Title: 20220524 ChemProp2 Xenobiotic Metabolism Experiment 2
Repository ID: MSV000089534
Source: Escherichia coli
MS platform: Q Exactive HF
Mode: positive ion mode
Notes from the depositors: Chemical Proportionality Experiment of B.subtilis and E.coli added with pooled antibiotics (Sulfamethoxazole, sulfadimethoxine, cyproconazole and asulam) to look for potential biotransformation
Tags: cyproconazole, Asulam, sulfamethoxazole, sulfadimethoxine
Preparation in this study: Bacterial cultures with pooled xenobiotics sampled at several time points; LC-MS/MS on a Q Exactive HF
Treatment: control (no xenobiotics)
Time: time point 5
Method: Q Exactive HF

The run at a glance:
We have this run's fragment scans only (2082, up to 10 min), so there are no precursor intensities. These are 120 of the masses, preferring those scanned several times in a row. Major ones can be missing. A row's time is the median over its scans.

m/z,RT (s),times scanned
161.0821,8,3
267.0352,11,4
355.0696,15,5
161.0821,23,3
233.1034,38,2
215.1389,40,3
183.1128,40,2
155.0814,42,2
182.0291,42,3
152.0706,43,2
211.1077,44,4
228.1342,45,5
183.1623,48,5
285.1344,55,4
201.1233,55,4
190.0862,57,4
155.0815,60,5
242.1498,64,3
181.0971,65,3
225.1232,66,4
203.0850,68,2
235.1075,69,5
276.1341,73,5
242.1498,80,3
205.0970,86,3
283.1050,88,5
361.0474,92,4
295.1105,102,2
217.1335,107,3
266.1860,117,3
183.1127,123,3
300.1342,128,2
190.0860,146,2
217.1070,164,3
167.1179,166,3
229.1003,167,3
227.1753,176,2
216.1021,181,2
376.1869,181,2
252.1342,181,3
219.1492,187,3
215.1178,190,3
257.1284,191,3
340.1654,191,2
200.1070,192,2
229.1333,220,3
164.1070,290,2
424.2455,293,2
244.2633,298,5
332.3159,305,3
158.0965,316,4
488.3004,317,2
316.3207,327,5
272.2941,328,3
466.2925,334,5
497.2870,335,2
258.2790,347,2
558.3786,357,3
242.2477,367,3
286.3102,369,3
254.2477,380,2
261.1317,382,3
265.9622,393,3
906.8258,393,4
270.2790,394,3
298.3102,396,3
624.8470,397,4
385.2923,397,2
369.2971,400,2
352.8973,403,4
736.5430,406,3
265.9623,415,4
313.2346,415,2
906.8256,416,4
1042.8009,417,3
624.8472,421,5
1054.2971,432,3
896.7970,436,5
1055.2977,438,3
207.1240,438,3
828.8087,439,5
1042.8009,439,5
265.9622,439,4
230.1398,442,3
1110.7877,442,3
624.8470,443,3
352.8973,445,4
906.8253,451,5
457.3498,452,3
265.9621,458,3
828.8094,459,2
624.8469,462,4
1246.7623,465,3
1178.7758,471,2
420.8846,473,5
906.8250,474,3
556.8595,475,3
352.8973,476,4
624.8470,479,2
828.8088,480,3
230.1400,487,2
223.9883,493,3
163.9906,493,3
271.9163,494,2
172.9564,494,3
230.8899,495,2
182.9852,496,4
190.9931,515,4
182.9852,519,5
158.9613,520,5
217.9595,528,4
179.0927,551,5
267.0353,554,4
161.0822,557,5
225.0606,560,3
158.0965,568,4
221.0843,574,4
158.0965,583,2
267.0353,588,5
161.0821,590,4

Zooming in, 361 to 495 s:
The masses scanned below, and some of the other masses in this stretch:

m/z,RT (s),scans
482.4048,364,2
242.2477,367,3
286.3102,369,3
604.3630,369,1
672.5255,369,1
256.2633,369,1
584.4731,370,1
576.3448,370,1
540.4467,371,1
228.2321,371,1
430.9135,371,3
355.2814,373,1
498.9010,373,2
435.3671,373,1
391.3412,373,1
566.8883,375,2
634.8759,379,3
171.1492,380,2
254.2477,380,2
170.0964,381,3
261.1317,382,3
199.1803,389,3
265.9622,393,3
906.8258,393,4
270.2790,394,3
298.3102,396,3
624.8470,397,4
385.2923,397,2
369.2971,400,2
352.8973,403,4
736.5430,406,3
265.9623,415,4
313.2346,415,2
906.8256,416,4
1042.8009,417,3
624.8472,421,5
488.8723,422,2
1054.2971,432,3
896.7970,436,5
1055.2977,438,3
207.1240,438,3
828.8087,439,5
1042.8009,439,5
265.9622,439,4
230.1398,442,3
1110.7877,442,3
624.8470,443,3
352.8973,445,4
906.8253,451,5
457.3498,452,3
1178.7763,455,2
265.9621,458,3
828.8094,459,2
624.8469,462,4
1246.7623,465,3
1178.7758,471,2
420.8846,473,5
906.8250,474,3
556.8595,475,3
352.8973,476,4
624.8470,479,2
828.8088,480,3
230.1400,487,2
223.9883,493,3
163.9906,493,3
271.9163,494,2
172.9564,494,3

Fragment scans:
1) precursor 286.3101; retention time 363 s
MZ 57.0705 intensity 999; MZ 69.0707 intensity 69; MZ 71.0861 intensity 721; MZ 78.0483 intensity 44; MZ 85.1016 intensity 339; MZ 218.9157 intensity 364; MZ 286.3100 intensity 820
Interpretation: Ion formula C18H40NO+; adduct and structure open. (p = 1.00).
Peaks:
  m/z 286.3100 precursor
  m/z 85.1016 C6H13+
  m/z 71.0861 C5H11+
  m/z 69.0707 C5H9+
  m/z 57.0705 C4H9+

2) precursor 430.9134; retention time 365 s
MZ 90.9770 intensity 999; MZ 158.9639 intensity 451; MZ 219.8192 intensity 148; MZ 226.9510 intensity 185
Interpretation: Reads as salt cluster ion. (p = 0.84)

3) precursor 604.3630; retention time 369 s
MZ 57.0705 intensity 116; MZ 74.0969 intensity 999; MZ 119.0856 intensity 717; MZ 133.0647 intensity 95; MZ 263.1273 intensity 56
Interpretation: Ranked ion formulas (unconfirmed): C37H50NO6+ 0.64. If C37H50NO6+: fragment formulas: 263.1273 C15H19O4+, 133.0647 C9H9O+, 119.0856 C9H11+, 74.0969 C4H12N+, 57.0705 C4H9+.

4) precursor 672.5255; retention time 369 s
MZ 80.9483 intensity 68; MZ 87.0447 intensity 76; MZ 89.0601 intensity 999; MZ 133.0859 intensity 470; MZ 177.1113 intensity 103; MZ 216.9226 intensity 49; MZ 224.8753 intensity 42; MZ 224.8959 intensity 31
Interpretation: Ion C34H74NO11+, likely [M+NH4]+ of C34H70O11; structure open. (p = 0.89). Class: Organooxygen compounds.
Peaks:
  m/z 177.1113 C8H17O4+
  m/z 133.0859 C6H13O3+
  m/z 89.0601 C4H9O2+
  m/z 87.0447 C4H7O2+
Ranked candidates for C34H70O11 [M+NH4]+:
  0.28 CCCCCCCCCCCCCCOCCOCCOCCOCCOCCOCCOCCOCCOCCOCCO
  0.05 CCCCCCCCCCCCC(C)OCCOCCOCCOCCOCCOCCOCCOCCOCCOCCO (in silico)
  0.67 something else

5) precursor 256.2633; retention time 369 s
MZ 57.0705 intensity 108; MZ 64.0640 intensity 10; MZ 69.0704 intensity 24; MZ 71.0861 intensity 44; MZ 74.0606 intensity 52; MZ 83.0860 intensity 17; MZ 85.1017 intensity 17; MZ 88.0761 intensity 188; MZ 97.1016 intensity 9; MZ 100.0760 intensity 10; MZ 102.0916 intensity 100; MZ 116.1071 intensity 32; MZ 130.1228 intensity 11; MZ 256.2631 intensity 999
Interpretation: [M+H]+ of C16H33NO; probably Palmitamide, CCCCCCCCCCCCCCCC(N)=O or a near isomer. (p = 0.88). Class: Fatty Acyls.
Peaks:
  m/z 256.2631 precursor
  m/z 130.1228 C7H16NO+
  m/z 116.1071 C6H14NO+
  m/z 102.0916 C5H12NO+
  m/z 100.0760 C5H10NO+
  m/z 97.1016 C7H13+
  m/z 88.0761 C4H10NO+
  m/z 85.1017 C6H13+
  m/z 83.0860 C6H11+
  m/z 74.0606 C3H8NO+
  m/z 71.0861 C5H11+
  m/z 69.0704 C5H9+
  m/z 57.0705 C4H9+

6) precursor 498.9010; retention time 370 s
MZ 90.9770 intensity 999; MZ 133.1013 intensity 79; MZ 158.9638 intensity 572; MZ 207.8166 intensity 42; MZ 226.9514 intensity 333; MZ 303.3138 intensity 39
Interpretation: Reads as salt cluster ion. (p = 0.96)

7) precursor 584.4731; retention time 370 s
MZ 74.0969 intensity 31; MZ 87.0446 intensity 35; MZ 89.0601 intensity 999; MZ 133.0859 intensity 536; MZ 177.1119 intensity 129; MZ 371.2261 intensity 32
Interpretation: [M+NH4]+ of C30H62O9; a weak lead is CCCCCCCCCCCCCCOCCOCCOCCOCCOCCOCCOCCOCCO or something close to it. (p = 0.60). Class: Organooxygen compounds.
Peaks:
  m/z 177.1119 C8H17O4+
  m/z 133.0859 C6H13O3+
  m/z 89.0601 C4H9O2+

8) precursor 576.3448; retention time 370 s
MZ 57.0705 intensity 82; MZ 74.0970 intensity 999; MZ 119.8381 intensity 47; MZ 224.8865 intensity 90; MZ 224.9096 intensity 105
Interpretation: Ranked ion formulas (unconfirmed): C32H51NO6P+ 0.14. Small ions: 74.0970 C4H12N+.

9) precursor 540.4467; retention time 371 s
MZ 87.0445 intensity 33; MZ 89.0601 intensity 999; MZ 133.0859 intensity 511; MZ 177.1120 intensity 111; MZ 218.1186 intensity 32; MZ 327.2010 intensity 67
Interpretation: [M+NH4]+ of C28H58O8; a weak lead is CCCCCCCCCCCCCCOCCOCCOCCOCCOCCOCCOCCO or something close to it. (p = 0.60). Class: Organooxygen compounds.
Peaks:
  m/z 327.2010 C14H31O8+

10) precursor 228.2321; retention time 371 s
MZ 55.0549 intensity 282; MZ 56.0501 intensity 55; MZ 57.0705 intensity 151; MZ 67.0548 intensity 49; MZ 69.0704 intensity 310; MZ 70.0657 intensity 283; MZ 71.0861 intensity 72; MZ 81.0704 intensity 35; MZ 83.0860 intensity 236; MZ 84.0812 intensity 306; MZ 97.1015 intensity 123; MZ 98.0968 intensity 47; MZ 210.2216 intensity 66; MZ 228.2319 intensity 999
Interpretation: Ion C14H30NO+, likely [M+H]+ of C14H29NO; structure open. (p = 0.87).
Peaks:
  m/z 228.2319 precursor
  m/z 210.2216 C14H28N+
  m/z 98.0968 C6H12N+
  m/z 97.1015 C7H13+
  m/z 84.0812 C5H10N+
  m/z 83.0860 C6H11+
  m/z 81.0704 C6H9+
  m/z 71.0861 C5H11+
  m/z 70.0657 C4H8N+
  m/z 69.0704 C5H9+
  m/z 67.0548 C5H7+
  m/z 57.0705 C4H9+
  m/z 56.0501 C3H6N+
  m/z 55.0549 C4H7+

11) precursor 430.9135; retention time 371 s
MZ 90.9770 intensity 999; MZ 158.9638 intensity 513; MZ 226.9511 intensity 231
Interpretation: Reads as salt cluster ion. (p = 0.84)

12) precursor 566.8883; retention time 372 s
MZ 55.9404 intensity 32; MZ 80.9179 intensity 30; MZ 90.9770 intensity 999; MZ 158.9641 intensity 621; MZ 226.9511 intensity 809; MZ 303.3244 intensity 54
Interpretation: Reads as salt cluster ion. (p = 0.80)

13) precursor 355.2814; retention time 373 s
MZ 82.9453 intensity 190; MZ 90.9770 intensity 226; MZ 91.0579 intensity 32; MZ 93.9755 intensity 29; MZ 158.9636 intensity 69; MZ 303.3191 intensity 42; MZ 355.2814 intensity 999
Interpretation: Ion formula C19H40NaO4+; adduct and structure open. Another ion of the same compound would help confirm this.

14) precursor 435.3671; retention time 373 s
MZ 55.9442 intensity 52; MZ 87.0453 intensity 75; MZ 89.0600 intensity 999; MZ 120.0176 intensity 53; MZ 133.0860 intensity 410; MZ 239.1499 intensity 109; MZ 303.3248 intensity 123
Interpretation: [M+H]+ of C24H50O6; a weak lead is CCCCCCCCCCCCCCOCCOCCOCCOCCOCCO or something close to it. (p = 0.51). Class: Organooxygen compounds.
Peaks:
  m/z 239.1499 C10H23O6+

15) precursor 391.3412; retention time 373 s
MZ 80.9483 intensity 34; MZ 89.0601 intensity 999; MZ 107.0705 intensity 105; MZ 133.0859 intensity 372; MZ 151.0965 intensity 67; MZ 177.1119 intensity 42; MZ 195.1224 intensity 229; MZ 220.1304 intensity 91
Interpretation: [M+H]+ of C22H46O5; probably 2-[2-[2-(2-tetradecoxyethoxy)ethoxy]ethoxy]ethanol, CCCCCCCCCCCCCCOCCOCCOCCOCCO or a near isomer. (p = 0.72). Class: Organooxygen compounds.
Peaks:
  m/z 195.1224 C8H19O5+
  m/z 151.0965 C6H15O4+
  m/z 107.0705 C4H11O3+

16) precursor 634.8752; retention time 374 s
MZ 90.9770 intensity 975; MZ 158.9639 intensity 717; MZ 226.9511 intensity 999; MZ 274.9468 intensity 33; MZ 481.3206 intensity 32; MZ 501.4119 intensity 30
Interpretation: Reads as salt cluster ion. (p = 0.80)

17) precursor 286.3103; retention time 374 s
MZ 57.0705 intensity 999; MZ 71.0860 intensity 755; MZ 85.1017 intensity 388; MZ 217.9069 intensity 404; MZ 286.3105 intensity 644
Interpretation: Ion formula C18H40NO+; adduct and structure open. (p = 0.94).
Peaks:
  m/z 286.3105 precursor
  m/z 85.1017 C6H13+
  m/z 71.0860 C5H11+
  m/z 57.0705 C4H9+

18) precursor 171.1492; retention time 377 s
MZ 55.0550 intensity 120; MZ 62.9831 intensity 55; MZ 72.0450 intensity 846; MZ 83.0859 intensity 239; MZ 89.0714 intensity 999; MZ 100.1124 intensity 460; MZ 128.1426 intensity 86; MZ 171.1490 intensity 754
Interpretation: Ion C9H19N2O+, likely [M+H]+ of C9H18N2O; structure open. (p = 0.93).
Peaks:
  m/z 171.1490 precursor
  m/z 128.1426 C8H18N+
  m/z 100.1124 C6H14N+
  m/z 89.0714 C3H9N2O+
  m/z 83.0859 C6H11+
  m/z 72.0450 C3H6NO+
  m/z 55.0550 C4H7+

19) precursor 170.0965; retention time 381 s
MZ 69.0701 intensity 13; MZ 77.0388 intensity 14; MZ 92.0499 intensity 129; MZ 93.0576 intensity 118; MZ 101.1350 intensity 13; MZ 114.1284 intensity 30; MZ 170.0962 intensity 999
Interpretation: Ion formula C12H12N+; adduct and structure open. (p = 1.00). Class: Benzene and substituted derivatives.
Peaks:
  m/z 170.0962 precursor
  m/z 93.0576 C6H7N+•
  m/z 92.0499 C6H6N+
  m/z 77.0388 C6H5+

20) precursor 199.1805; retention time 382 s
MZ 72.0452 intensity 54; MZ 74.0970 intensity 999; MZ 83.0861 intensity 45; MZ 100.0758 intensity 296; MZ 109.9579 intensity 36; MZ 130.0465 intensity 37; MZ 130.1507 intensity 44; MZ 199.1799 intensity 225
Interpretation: Ion C11H23N2O+, likely [M+H]+ of C11H22N2O; structure open. (p = 0.95). Class: Organic carbonic acids and derivatives.
Peaks:
  m/z 199.1799 precursor
  m/z 100.0758 C5H10NO+
  m/z 83.0861 C6H11+
  m/z 74.0970 C4H12N+
  m/z 72.0452 C3H6NO+
Ranked candidates for C11H22N2O [M+H]+:
  0.20 3-cyclohexyl-1,1-diethylurea, CCN(CC)C(=O)NC1CCCCC1
  0.80 something else

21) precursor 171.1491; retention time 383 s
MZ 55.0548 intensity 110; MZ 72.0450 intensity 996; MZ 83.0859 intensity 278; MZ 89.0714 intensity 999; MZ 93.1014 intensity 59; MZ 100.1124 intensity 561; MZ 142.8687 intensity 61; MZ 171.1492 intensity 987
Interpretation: Ion C9H19N2O+, likely [M+H]+ of C9H18N2O; structure open. (p = 0.92).
Peaks:
  m/z 171.1492 precursor
  m/z 100.1124 C6H14N+
  m/z 89.0714 C3H9N2O+
  m/z 83.0859 C6H11+
  m/z 72.0450 C3H6NO+
  m/z 55.0548 C4H7+

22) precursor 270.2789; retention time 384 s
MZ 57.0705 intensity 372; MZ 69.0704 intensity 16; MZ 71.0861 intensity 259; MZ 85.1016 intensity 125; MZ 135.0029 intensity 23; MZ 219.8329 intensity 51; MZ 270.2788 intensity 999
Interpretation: Ion formula C17H36NO+; adduct and structure open. (p = 1.00).
Peaks:
  m/z 270.2788 precursor
  m/z 85.1016 C6H13+
  m/z 71.0861 C5H11+
  m/z 69.0704 C5H9+
  m/z 57.0705 C4H9+

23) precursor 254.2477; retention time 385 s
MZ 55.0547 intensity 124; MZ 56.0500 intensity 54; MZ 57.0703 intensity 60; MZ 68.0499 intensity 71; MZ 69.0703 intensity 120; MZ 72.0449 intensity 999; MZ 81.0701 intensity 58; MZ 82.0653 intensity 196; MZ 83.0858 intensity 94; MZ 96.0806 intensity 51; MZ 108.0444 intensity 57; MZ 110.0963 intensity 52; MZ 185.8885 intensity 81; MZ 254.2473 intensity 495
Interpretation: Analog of pentadec-2-enal oxime (CCCCCCCCCCCCC=CC=NO); mass difference +14.0157, +CH2. 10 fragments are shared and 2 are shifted. That gives C16H31NO ([M+H]+). Probably one more CH2 (methylated form or homolog); the site is not known. The formula is firmer than the structure.
Peaks:
  m/z 254.2473 precursor
  m/z 110.0963 C7H12N+
  m/z 96.0806 C6H10N+
  m/z 83.0858 C6H11+
  m/z 82.0653 C5H8N+
  m/z 81.0701 C6H9+
  m/z 72.0449 C3H6NO+
  m/z 69.0703 C5H9+
  m/z 68.0499 C4H6N+
  m/z 57.0703 C4H9+
  m/z 56.0500 C3H6N+
  m/z 55.0547 C4H7+

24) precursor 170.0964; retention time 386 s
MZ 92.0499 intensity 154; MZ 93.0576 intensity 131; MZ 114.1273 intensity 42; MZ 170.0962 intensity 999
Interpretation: Ion formula C12H12N+; adduct and structure open. (p = 1.00). Class: Benzene and substituted derivatives.
Peaks:
  m/z 170.0962 precursor
  m/z 93.0576 C6H7N+•
  m/z 92.0499 C6H6N+

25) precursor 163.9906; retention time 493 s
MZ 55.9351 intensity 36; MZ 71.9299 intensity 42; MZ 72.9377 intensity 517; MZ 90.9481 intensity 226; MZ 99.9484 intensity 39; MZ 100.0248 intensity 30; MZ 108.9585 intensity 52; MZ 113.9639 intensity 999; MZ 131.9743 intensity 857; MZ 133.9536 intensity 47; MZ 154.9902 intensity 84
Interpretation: Reads as inorganic or metal-containing ion. (p = 0.80)

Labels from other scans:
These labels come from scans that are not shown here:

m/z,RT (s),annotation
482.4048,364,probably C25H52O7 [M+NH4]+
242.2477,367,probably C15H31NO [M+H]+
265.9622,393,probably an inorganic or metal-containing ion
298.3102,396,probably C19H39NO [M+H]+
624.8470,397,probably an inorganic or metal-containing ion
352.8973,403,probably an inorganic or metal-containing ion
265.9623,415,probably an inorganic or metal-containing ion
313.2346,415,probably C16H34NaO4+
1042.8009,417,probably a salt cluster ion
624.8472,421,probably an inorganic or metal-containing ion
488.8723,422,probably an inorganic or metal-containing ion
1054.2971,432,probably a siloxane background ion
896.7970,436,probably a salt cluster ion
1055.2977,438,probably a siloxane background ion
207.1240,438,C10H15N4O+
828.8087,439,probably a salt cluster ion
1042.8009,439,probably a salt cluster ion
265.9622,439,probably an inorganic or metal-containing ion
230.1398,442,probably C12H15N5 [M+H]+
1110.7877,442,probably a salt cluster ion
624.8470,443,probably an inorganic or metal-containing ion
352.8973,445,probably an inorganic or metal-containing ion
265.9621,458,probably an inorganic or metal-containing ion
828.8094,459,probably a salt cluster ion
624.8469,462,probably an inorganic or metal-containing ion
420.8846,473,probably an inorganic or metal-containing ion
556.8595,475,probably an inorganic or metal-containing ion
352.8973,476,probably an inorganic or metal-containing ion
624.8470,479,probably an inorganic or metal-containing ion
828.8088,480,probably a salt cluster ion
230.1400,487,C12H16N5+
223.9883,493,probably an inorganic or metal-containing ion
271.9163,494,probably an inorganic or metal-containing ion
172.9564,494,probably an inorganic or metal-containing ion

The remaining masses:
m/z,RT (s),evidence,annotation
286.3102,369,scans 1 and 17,C18H40NO+
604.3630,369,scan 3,unknown
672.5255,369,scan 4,probably C34H70O11 [M+NH4]+
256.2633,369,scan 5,"likely Palmitamide or an isomer, C16H33NO [M+H]+, usually a lab contaminant"
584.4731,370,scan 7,"tentatively CCCCCCCCCCCCCCOCCOCCOCCOCCOCCOCCOCCOCCO or an isomer, C30H62O9 [M+NH4]+, usually a lab contaminant"
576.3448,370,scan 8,unknown
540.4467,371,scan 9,"tentatively CCCCCCCCCCCCCCOCCOCCOCCOCCOCCOCCOCCO or an isomer, C28H58O8 [M+NH4]+, usually a lab contaminant"
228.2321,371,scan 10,probably C14H29NO [M+H]+
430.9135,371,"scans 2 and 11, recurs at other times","probably a salt cluster ion (perhaps background, or a peak's tail)"
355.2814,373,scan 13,probably C19H40NaO4+
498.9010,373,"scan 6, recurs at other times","probably a salt cluster ion (perhaps background, or a peak's tail)"
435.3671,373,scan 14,"tentatively CCCCCCCCCCCCCCOCCOCCOCCOCCOCCO or an isomer, C24H50O6 [M+H]+, usually a lab contaminant"
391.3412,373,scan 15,"likely 2-[2-[2-(2-tetradecoxyethoxy)ethoxy]ethoxy]ethanol or an isomer, C22H46O5 [M+H]+, usually a lab contaminant"
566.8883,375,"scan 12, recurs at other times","probably a salt cluster ion (perhaps background, or a peak's tail)"
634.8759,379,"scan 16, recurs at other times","probably a salt cluster ion (perhaps background, or a peak's tail)"
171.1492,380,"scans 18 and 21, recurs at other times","probably C9H18N2O [M+H]+ (perhaps background, or a peak's tail)"
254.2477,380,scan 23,probably C16H31NO [M+H]+
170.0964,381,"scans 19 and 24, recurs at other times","C12H12N+ (perhaps background, or a peak's tail)"
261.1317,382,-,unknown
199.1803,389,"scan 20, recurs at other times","probably C11H22N2O [M+H]+ (perhaps background, or a peak's tail)"
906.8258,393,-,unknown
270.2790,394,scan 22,C17H36NO+
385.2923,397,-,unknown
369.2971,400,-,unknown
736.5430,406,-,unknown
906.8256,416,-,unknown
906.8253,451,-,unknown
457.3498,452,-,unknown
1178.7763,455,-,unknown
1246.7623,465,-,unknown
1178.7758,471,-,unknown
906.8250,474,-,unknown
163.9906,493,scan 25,probably an inorganic or metal-containing ion